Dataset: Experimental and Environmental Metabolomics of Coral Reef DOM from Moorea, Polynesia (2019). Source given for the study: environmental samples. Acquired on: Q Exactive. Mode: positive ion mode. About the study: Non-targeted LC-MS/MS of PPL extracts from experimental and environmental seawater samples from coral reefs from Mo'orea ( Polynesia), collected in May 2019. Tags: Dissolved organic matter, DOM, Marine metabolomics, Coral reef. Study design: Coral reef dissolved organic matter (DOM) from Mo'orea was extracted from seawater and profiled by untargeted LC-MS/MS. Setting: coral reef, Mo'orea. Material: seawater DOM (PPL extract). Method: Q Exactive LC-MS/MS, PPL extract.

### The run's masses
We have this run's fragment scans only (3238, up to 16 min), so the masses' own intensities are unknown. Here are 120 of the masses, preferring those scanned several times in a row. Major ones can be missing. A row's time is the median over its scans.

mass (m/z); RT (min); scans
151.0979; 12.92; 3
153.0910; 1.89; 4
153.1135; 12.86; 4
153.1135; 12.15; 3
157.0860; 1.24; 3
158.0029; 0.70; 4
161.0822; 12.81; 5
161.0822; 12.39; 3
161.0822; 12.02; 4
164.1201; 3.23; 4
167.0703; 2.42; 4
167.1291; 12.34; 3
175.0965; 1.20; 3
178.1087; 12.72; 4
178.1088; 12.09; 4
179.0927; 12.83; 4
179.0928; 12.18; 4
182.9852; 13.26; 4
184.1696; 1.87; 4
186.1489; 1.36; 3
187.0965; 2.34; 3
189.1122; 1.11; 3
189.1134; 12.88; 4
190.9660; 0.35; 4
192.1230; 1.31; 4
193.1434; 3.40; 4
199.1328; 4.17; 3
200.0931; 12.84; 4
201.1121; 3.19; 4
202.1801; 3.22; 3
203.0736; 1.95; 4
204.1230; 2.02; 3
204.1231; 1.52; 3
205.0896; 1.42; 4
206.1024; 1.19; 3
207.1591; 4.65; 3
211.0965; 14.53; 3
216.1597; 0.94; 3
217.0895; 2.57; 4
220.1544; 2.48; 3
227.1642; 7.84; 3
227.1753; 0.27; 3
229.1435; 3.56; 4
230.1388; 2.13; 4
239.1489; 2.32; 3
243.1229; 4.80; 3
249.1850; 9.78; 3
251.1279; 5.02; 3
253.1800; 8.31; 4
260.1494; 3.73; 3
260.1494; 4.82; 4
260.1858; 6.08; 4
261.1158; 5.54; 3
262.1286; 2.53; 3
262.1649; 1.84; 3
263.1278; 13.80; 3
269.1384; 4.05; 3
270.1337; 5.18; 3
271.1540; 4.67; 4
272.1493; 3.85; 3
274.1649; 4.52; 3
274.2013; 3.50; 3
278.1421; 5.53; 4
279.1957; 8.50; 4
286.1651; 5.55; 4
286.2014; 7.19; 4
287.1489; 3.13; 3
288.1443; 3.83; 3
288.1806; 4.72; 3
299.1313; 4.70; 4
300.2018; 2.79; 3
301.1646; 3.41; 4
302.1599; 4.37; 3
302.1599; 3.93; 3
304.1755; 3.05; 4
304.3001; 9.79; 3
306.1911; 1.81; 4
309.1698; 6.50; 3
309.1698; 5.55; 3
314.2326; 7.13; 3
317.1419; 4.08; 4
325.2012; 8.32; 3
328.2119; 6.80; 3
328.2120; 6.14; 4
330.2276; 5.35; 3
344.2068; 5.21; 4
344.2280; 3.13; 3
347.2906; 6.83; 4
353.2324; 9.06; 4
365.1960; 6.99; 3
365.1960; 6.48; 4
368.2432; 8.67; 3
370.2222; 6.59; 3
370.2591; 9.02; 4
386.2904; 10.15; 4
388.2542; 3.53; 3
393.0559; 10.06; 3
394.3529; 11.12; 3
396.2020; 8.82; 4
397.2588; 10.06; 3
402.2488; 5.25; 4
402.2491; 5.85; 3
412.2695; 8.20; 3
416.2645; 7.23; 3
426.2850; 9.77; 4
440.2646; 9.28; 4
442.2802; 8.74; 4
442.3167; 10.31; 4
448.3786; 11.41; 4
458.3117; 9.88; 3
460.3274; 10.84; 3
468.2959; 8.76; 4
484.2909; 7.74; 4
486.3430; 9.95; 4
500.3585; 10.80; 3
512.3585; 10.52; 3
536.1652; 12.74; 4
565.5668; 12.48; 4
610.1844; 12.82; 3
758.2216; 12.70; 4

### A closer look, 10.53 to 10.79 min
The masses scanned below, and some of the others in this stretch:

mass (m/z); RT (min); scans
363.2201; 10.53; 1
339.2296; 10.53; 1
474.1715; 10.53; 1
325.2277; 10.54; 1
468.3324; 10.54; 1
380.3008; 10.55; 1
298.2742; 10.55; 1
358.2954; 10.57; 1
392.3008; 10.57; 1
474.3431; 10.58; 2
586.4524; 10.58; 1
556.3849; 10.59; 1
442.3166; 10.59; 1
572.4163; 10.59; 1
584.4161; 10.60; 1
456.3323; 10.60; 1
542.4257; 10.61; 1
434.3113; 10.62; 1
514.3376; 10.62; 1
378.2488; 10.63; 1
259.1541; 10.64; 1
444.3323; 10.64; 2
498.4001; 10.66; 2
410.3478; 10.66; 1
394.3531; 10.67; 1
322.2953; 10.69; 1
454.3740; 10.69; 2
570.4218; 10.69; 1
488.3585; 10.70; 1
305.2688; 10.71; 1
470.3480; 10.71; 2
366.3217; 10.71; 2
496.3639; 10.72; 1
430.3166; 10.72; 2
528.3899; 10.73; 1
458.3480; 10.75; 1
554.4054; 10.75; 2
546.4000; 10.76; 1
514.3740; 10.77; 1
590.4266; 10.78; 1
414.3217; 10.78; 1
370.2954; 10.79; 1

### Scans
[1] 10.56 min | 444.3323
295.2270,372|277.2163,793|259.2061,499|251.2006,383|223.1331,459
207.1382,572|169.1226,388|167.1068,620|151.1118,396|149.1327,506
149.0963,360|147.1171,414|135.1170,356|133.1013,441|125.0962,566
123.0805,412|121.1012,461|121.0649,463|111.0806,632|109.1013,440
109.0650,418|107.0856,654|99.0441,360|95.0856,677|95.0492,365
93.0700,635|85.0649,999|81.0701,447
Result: Best ion formula, uncertain: C24H46NO6+.
Fragment ions: 295.2270: C18H31O3+; 251.2006: C16H27O2+; 223.1331: C13H19O3+; 207.1382: C13H19O2+; 169.1226: C10H17O2+; 149.1327: C11H17+; 135.1170: C10H15+; 111.0806: C7H11O+; 109.1013: C8H13+; 109.0650: C7H9O+; 107.0856: C8H11+; 99.0441: C5H7O2+; 95.0856: C7H11+; 95.0492: C6H7O+; 93.0700: C7H9+; 85.0649: C5H9O+; 81.0701: C6H9+

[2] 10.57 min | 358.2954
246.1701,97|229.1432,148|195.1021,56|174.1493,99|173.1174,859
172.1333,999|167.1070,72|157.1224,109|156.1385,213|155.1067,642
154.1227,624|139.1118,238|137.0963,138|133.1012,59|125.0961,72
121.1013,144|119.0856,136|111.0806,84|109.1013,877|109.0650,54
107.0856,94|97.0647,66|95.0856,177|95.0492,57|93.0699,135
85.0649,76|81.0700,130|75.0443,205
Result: The ion is C20H40NO4+.
Fragment ions: 246.1701: C12H24NO4+; 229.1432: C12H21O4+; 195.1021: C11H15O3+; 174.1493: C9H20NO2+; 173.1174: C9H17O3+; 172.1333: C9H18NO2+; 157.1224: C9H17O2+; 156.1385: C9H18NO+; 155.1067: C9H15O2+; 154.1227: C9H16NO+; 139.1118: C9H15O+; 119.0856: C9H11+; 111.0806: C7H11O+; 109.1013: C8H13+; 109.0650: C7H9O+; 107.0856: C8H11+; 97.0647: C6H9O+; 95.0856: C7H11+; 95.0492: C6H7O+; 93.0699: C7H9+; 85.0649: C5H9O+; 81.0700: C6H9+; 75.0443: C3H7O2+

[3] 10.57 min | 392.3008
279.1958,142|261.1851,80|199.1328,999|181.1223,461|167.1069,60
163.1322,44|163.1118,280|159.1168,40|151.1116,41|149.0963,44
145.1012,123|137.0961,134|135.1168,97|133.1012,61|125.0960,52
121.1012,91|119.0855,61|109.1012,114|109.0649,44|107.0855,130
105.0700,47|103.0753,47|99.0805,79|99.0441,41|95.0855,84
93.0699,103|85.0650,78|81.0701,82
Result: Best ion formula, uncertain: C20H42NO6+.
Fragment ions: 279.1958: C17H27O3+; 261.1851: C17H25O2+; 199.1328: C11H19O3+; 181.1223: C11H17O2+; 163.1322: C8H19O3+; 163.1118: C11H15O+; 159.1168: C12H15+; 135.1168: C10H15+; 119.0855: C9H11+; 109.1012: C8H13+; 109.0649: C7H9O+; 107.0855: C8H11+; 105.0700: C8H9+; 103.0753: C5H11O2+; 99.0805: C6H11O+; 99.0441: C5H7O2+; 95.0855: C7H11+; 93.0699: C7H9+; 85.0650: C5H9O+; 81.0701: C6H9+

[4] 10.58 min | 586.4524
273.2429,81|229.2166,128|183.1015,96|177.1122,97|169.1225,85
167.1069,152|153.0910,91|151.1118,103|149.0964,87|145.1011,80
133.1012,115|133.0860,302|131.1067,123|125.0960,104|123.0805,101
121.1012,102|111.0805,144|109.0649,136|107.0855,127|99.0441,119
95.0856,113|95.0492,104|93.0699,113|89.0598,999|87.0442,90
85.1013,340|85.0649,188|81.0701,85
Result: Best ion formula, uncertain: C29H64NO10+.
Fragment ions: 273.2429: C16H33O3+; 229.2166: C14H29O2+; 183.1015: C10H15O3+; 177.1122: C8H17O4+; 169.1225: C10H17O2+; 131.1067: C7H15O2+; 111.0805: C7H11O+; 109.0649: C7H9O+; 107.0855: C8H11+; 99.0441: C5H7O2+; 95.0856: C7H11+; 95.0492: C6H7O+; 93.0699: C7H9+; 89.0598: C4H9O2+; 87.0442: C4H7O2+; 85.1013: C6H13+; 85.0649: C5H9O+; 81.0701: C6H9+

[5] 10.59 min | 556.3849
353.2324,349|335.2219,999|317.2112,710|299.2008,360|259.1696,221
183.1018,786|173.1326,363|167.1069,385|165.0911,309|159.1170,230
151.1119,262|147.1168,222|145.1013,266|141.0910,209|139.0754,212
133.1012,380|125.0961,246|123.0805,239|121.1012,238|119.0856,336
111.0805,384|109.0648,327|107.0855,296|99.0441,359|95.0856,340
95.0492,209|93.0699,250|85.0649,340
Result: Likely formula C30H50O8 ([M+NH4]+, ion C30H54NO8+).
Fragment ions: 353.2324: C20H33O5+; 335.2219: C20H31O4+; 299.2008: C20H27O2+; 259.1696: C17H23O2+; 183.1018: C10H15O3+; 173.1326: C13H17+; 159.1170: C12H15+; 141.0910: C8H13O2+; 139.0754: C8H11O2+; 119.0856: C9H11+; 111.0805: C7H11O+; 109.0648: C7H9O+; 107.0855: C8H11+; 99.0441: C5H7O2+; 95.0856: C7H11+; 95.0492: C6H7O+; 93.0699: C7H9+; 85.0649: C5H9O+

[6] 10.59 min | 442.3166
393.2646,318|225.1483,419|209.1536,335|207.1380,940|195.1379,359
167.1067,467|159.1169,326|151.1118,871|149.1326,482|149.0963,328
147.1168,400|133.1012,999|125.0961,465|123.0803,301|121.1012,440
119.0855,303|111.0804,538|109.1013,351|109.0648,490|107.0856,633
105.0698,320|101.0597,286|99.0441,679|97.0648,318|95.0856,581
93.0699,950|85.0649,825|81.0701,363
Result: Likely formula C24H40O6 ([M+NH4]+, ion C24H44NO6+).
Fragment ions: 393.2646: C23H37O5+; 225.1483: C13H21O3+; 209.1536: C13H21O2+; 207.1380: C13H19O2+; 195.1379: C12H19O2+; 159.1169: C12H15+; 149.1326: C11H17+; 119.0855: C9H11+; 111.0804: C7H11O+; 109.1013: C8H13+; 109.0648: C7H9O+; 107.0856: C8H11+; 105.0698: C8H9+; 101.0597: C5H9O2+; 99.0441: C5H7O2+; 97.0648: C6H9O+; 95.0856: C7H11+; 93.0699: C7H9+; 85.0649: C5H9O+; 81.0701: C6H9+

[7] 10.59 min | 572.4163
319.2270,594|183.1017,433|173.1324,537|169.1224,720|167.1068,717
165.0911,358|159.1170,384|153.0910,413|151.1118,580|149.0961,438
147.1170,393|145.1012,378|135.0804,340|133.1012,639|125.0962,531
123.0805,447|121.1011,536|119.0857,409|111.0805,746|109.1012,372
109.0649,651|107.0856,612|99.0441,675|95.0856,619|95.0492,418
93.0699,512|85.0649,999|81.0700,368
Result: Ranked ion formulas (unconfirmed): C31H58NO8+, score 0.75. Under C31H58NO8+: fragments: 183.1017 C10H15O3+, 173.1324 C13H17+, 169.1224 C10H17O2+, 159.1170 C12H15+, 119.0857 C9H11+, 111.0805 C7H11O+, 109.1012 C8H13+, 109.0649 C7H9O+, 107.0856 C8H11+, 99.0441 C5H7O2+, 95.0856 C7H11+, 95.0492 C6H7O+, 93.0699 C7H9+, 85.0649 C5H9O+, 81.0700 C6H9+.

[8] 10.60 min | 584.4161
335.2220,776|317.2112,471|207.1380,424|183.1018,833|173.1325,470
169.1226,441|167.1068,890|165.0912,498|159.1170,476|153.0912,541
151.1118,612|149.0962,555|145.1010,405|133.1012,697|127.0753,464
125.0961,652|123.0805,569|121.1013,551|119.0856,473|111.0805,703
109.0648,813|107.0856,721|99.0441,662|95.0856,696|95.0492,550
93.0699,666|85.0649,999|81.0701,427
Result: Likely formula C32H54O8 ([M+NH4]+, ion C32H58NO8+).
Fragment ions: 335.2220: C20H31O4+; 317.2112: C20H29O3+; 207.1380: C13H19O2+; 183.1018: C10H15O3+; 173.1325: C13H17+; 169.1226: C10H17O2+; 159.1170: C12H15+; 119.0856: C9H11+; 111.0805: C7H11O+; 109.0648: C7H9O+; 107.0856: C8H11+; 99.0441: C5H7O2+; 95.0856: C7H11+; 95.0492: C6H7O+; 93.0699: C7H9+; 85.0649: C5H9O+; 81.0701: C6H9+

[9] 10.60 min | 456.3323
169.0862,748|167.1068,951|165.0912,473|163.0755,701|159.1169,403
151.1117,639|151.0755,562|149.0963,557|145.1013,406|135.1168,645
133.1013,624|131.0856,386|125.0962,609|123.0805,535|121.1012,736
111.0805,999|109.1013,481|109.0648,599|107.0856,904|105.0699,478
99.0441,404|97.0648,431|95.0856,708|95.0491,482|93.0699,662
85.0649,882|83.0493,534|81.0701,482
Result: Best ion formula, uncertain: C25H46NO6+.
Fragment ions: 169.0862: C9H13O3+; 163.0755: C10H11O2+; 159.1169: C12H15+; 151.0755: C9H11O2+; 135.1168: C10H15+; 111.0805: C7H11O+; 109.1013: C8H13+; 109.0648: C7H9O+; 107.0856: C8H11+; 105.0699: C8H9+; 99.0441: C5H7O2+; 97.0648: C6H9O+; 95.0856: C7H11+; 95.0491: C6H7O+; 93.0699: C7H9+; 85.0649: C5H9O+; 83.0493: C5H7O+; 81.0701: C6H9+

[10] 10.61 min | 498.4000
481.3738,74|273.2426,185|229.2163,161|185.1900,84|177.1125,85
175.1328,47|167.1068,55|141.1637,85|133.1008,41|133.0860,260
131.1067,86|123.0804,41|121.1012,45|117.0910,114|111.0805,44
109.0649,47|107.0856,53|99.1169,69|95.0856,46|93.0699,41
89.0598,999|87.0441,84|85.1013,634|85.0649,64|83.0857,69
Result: Tentatively CCCCCCCCCCCOCCOCCOCCOCCOCCOCCOCCO or a related isomer (C25H52O8, [M+NH4]+). Likely class: Organooxygen compounds.
Fragment ions: 481.3738: C25H53O8+; 273.2426: C16H33O3+; 229.2163: C14H29O2+; 185.1900: C12H25O+; 177.1125: C8H17O4+; 175.1328: C9H19O3+; 141.1637: C10H21+; 131.1067: C7H15O2+; 117.0910: C6H13O2+; 111.0805: C7H11O+; 109.0649: C7H9O+; 107.0856: C8H11+; 99.1169: C7H15+; 95.0856: C7H11+; 93.0699: C7H9+; 89.0598: C4H9O2+; 87.0441: C4H7O2+; 85.1013: C6H13+; 85.0649: C5H9O+; 83.0857: C6H11+

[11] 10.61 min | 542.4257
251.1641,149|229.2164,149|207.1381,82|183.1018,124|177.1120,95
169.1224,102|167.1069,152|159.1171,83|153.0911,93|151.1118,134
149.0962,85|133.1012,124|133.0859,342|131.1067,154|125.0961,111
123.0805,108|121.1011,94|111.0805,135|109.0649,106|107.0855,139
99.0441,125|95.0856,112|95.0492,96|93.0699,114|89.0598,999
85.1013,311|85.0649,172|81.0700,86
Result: Likely formula C27H56O9 ([M+NH4]+, ion C27H60NO9+). This scan alone may not settle the call.
Fragment ions: 251.1641: C15H23O3+; 229.2164: C14H29O2+; 207.1381: C13H19O2+; 183.1018: C10H15O3+; 177.1120: C8H17O4+; 169.1224: C10H17O2+; 159.1171: C12H15+; 131.1067: C7H15O2+; 111.0805: C7H11O+; 109.0649: C7H9O+; 107.0855: C8H11+; 99.0441: C5H7O2+; 95.0856: C7H11+; 95.0492: C6H7O+; 93.0699: C7H9+; 89.0598: C4H9O2+; 85.1013: C6H13+; 85.0649: C5H9O+; 81.0700: C6H9+
Chance of each structure for C27H56O9 [M+NH4]+: 0.37 CCCCCCCCCCCOCCOCCOCCOCCOCCOCCOCCOCCO; 0.63 other

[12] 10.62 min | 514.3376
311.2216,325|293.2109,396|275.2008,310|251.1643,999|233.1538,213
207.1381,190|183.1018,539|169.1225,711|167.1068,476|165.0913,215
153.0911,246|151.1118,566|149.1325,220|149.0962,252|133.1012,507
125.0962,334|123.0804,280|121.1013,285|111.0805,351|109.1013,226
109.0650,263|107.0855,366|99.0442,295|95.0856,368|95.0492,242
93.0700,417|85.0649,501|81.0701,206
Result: Likely formula C27H44O8 ([M+NH4]+, ion C27H48NO8+).
Fragment ions: 311.2216: C18H31O4+; 293.2109: C18H29O3+; 275.2008: C18H27O2+; 251.1643: C15H23O3+; 233.1538: C15H21O2+; 207.1381: C13H19O2+; 183.1018: C10H15O3+; 169.1225: C10H17O2+; 149.1325: C11H17+; 111.0805: C7H11O+; 109.1013: C8H13+; 109.0650: C7H9O+; 107.0855: C8H11+; 99.0442: C5H7O2+; 95.0856: C7H11+; 95.0492: C6H7O+; 93.0700: C7H9+; 85.0649: C5H9O+; 81.0701: C6H9+

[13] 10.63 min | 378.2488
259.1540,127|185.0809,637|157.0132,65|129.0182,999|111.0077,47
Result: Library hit: Tributyl citrate; C18H32O7; [M+NH4]+; CCCCOC(=O)CC(O)(CC(=O)OCCCC)C(=O)OCCCC. (Carboxylic acids and derivatives).
Fragment ions: 259.1540: C13H23O5+; 185.0809: C9H13O4+; 157.0132: C6H5O5+; 129.0182: C5H5O4+; 111.0077: C5H3O3+

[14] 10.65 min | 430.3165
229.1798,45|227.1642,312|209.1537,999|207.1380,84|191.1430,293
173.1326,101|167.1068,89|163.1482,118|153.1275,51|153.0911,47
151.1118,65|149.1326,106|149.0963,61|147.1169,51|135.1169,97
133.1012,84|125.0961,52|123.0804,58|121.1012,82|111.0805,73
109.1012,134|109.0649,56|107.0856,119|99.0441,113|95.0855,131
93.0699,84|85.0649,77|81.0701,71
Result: Likely formula C23H40O6 ([M+NH4]+, ion C23H44NO6+).
Fragment ions: 229.1798: C13H25O3+; 227.1642: C13H23O3+; 209.1537: C13H21O2+; 207.1380: C13H19O2+; 191.1430: C13H19O+; 173.1326: C13H17+; 163.1482: C12H19+; 153.1275: C10H17O+; 149.1326: C11H17+; 135.1169: C10H15+; 111.0805: C7H11O+; 109.1012: C8H13+; 109.0649: C7H9O+; 107.0856: C8H11+; 99.0441: C5H7O2+; 95.0855: C7H11+; 93.0699: C7H9+; 85.0649: C5H9O+; 81.0701: C6H9+

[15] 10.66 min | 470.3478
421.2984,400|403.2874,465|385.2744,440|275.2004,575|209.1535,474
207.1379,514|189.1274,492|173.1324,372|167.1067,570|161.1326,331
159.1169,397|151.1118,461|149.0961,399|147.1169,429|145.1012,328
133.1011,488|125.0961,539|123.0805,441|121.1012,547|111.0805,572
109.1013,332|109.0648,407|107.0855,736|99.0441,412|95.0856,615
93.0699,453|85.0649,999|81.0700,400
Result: Likely formula C26H44O6 ([M+NH4]+, ion C26H48NO6+).
Fragment ions: 385.2744: C25H37O3+; 209.1535: C13H21O2+; 207.1379: C13H19O2+; 189.1274: C13H17O+; 173.1324: C13H17+; 161.1326: C12H17+; 159.1169: C12H15+; 111.0805: C7H11O+; 109.1013: C8H13+; 109.0648: C7H9O+; 107.0855: C8H11+; 99.0441: C5H7O2+; 95.0856: C7H11+; 93.0699: C7H9+; 85.0649: C5H9O+; 81.0700: C6H9+

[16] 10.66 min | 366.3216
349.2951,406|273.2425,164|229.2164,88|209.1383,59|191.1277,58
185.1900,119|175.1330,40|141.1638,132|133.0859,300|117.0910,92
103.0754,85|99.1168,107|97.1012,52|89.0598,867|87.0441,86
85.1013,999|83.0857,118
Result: Likely formula C19H40O5 ([M+NH4]+, ion C19H44NO5+). Likely class: Organooxygen compounds.
Fragment ions: 349.2951: C19H41O5+; 273.2425: C16H33O3+; 209.1383: C9H21O5+; 191.1277: C9H19O4+; 185.1900: C12H25O+; 175.1330: C9H19O3+; 141.1638: C10H21+; 117.0910: C6H13O2+; 103.0754: C5H11O2+; 99.1168: C7H15+; 97.1012: C7H13+; 87.0441: C4H7O2+; 85.1013: C6H13+; 83.0857: C6H11+

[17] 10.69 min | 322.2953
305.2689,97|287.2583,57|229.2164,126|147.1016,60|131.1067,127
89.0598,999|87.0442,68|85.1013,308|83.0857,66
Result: Likely formula C17H36O4 ([M+NH4]+, ion C17H40NO4+). Likely class: Organooxygen compounds.
Fragment ions: 305.2689: C17H37O4+; 287.2583: C17H35O3+; 229.2164: C14H29O2+; 147.1016: C7H15O3+; 131.1067: C7H15O2+; 87.0442: C4H7O2+; 85.1013: C6H13+; 83.0857: C6H11+
Chance of each structure for C17H36O4 [M+NH4]+: 0.16 CCCCCCCCCCOCCOCCOCC(C)O (in silico); 0.84 other

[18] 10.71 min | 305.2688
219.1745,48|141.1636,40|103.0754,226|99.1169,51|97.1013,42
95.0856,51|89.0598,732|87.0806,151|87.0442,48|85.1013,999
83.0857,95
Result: Appears at about the same time as scan 17, and the two masses fit one molecule, C17H36O4, as [M+NH4]+ there and [M+H]+ here. So this ion is probably C17H37O4+.
Fragment ions: 141.1636: C10H21+; 103.0754: C5H11O2+; 99.1169: C7H15+; 97.1013: C7H13+; 95.0856: C7H11+; 87.0806: C5H11O+; 87.0442: C4H7O2+; 85.1013: C6H13+; 83.0857: C6H11+

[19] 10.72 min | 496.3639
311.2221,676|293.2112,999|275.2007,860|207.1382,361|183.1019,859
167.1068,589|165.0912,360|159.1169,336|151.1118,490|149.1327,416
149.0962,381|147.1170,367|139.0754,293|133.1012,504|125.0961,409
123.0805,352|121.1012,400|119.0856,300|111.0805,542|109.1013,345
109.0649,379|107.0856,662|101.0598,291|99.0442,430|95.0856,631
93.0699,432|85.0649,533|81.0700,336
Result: Likely formula C28H46O6 ([M+NH4]+, ion C28H50NO6+).
Fragment ions: 311.2221: C18H31O4+; 293.2112: C18H29O3+; 275.2007: C18H27O2+; 207.1382: C13H19O2+; 183.1019: C10H15O3+; 159.1169: C12H15+; 149.1327: C11H17+; 139.0754: C8H11O2+; 119.0856: C9H11+; 111.0805: C7H11O+; 109.1013: C8H13+; 109.0649: C7H9O+; 107.0856: C8H11+; 101.0598: C5H9O2+; 99.0442: C5H7O2+; 95.0856: C7H11+; 93.0699: C7H9+; 85.0649: C5H9O+; 81.0700: C6H9+

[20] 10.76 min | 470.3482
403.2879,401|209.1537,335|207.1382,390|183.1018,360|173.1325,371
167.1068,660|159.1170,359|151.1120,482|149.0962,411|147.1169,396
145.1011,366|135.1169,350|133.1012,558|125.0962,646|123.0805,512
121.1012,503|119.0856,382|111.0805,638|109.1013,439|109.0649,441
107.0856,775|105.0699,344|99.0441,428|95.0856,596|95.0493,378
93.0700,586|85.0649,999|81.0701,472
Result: Likely formula C26H44O6 ([M+NH4]+, ion C26H48NO6+).
Fragment ions: 209.1537: C13H21O2+; 207.1382: C13H19O2+; 183.1018: C10H15O3+; 173.1325: C13H17+; 159.1170: C12H15+; 135.1169: C10H15+; 119.0856: C9H11+; 111.0805: C7H11O+; 109.1013: C8H13+; 109.0649: C7H9O+; 107.0856: C8H11+; 105.0699: C8H9+; 99.0441: C5H7O2+; 95.0856: C7H11+; 95.0493: C6H7O+; 93.0700: C7H9+; 85.0649: C5H9O+; 81.0701: C6H9+

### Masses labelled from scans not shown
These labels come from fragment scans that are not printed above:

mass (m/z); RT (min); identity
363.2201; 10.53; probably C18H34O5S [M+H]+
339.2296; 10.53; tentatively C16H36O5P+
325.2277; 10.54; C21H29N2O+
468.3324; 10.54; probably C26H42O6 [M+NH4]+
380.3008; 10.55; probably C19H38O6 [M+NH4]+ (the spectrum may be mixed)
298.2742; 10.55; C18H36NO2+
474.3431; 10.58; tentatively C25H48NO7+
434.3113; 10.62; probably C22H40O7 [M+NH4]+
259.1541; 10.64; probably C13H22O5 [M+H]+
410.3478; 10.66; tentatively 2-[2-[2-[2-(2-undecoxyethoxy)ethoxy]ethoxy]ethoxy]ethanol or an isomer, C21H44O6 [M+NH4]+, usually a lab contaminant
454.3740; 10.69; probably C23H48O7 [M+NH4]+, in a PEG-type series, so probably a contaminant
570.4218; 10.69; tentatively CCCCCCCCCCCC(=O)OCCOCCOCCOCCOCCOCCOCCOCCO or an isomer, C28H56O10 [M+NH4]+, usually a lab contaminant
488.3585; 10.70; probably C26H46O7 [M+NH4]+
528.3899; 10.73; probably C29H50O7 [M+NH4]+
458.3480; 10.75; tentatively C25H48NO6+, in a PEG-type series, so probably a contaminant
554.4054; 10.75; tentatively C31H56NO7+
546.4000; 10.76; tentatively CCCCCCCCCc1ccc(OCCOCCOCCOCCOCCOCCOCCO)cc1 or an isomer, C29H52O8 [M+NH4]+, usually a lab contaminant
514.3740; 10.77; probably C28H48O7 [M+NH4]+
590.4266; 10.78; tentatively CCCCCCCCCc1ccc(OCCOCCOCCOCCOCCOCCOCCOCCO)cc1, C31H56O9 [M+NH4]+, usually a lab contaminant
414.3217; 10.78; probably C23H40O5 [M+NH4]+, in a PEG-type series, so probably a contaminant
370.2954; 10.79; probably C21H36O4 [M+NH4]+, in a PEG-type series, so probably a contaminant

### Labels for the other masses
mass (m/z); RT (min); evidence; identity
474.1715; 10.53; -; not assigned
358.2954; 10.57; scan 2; C20H40NO4+
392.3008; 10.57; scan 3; tentatively C20H42NO6+
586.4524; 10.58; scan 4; tentatively C29H64NO10+, in a PEG-type series, so probably a contaminant
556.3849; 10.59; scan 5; probably C30H50O8 [M+NH4]+
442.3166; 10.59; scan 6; probably C24H40O6 [M+NH4]+
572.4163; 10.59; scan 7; not assigned
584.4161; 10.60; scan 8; probably C32H54O8 [M+NH4]+
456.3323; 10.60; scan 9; tentatively C25H46NO6+
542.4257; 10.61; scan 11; probably C27H56O9 [M+NH4]+, in a PEG-type series, so probably a contaminant
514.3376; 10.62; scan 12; probably C27H44O8 [M+NH4]+
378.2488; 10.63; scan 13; putatively Tributyl citrate, C18H32O7 [M+NH4]+, usually a lab contaminant
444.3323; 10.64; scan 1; tentatively C24H46NO6+
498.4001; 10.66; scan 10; tentatively CCCCCCCCCCCOCCOCCOCCOCCOCCOCCOCCO or an isomer, C25H52O8 [M+NH4]+, usually a lab contaminant
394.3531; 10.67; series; probably a PEG-type polymer or detergent, one of a series with steps of C2H4O
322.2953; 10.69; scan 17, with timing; probably [M+NH4]+ of the molecule that gives 305.2688 (C17H36O4)
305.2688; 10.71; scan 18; probably C17H36O4 [M+H]+
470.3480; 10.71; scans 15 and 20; probably C26H44O6 [M+NH4]+
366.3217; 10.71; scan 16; probably C19H40O5 [M+NH4]+, in a PEG-type series, so probably a contaminant
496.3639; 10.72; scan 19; probably C28H46O6 [M+NH4]+
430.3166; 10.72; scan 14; probably C23H40O6 [M+NH4]+

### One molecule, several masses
- At 10.71 min, 2 masses probably come from one molecule, C17H36O4: 305.2688 [M+H]+ and 322.2953 [M+NH4]+.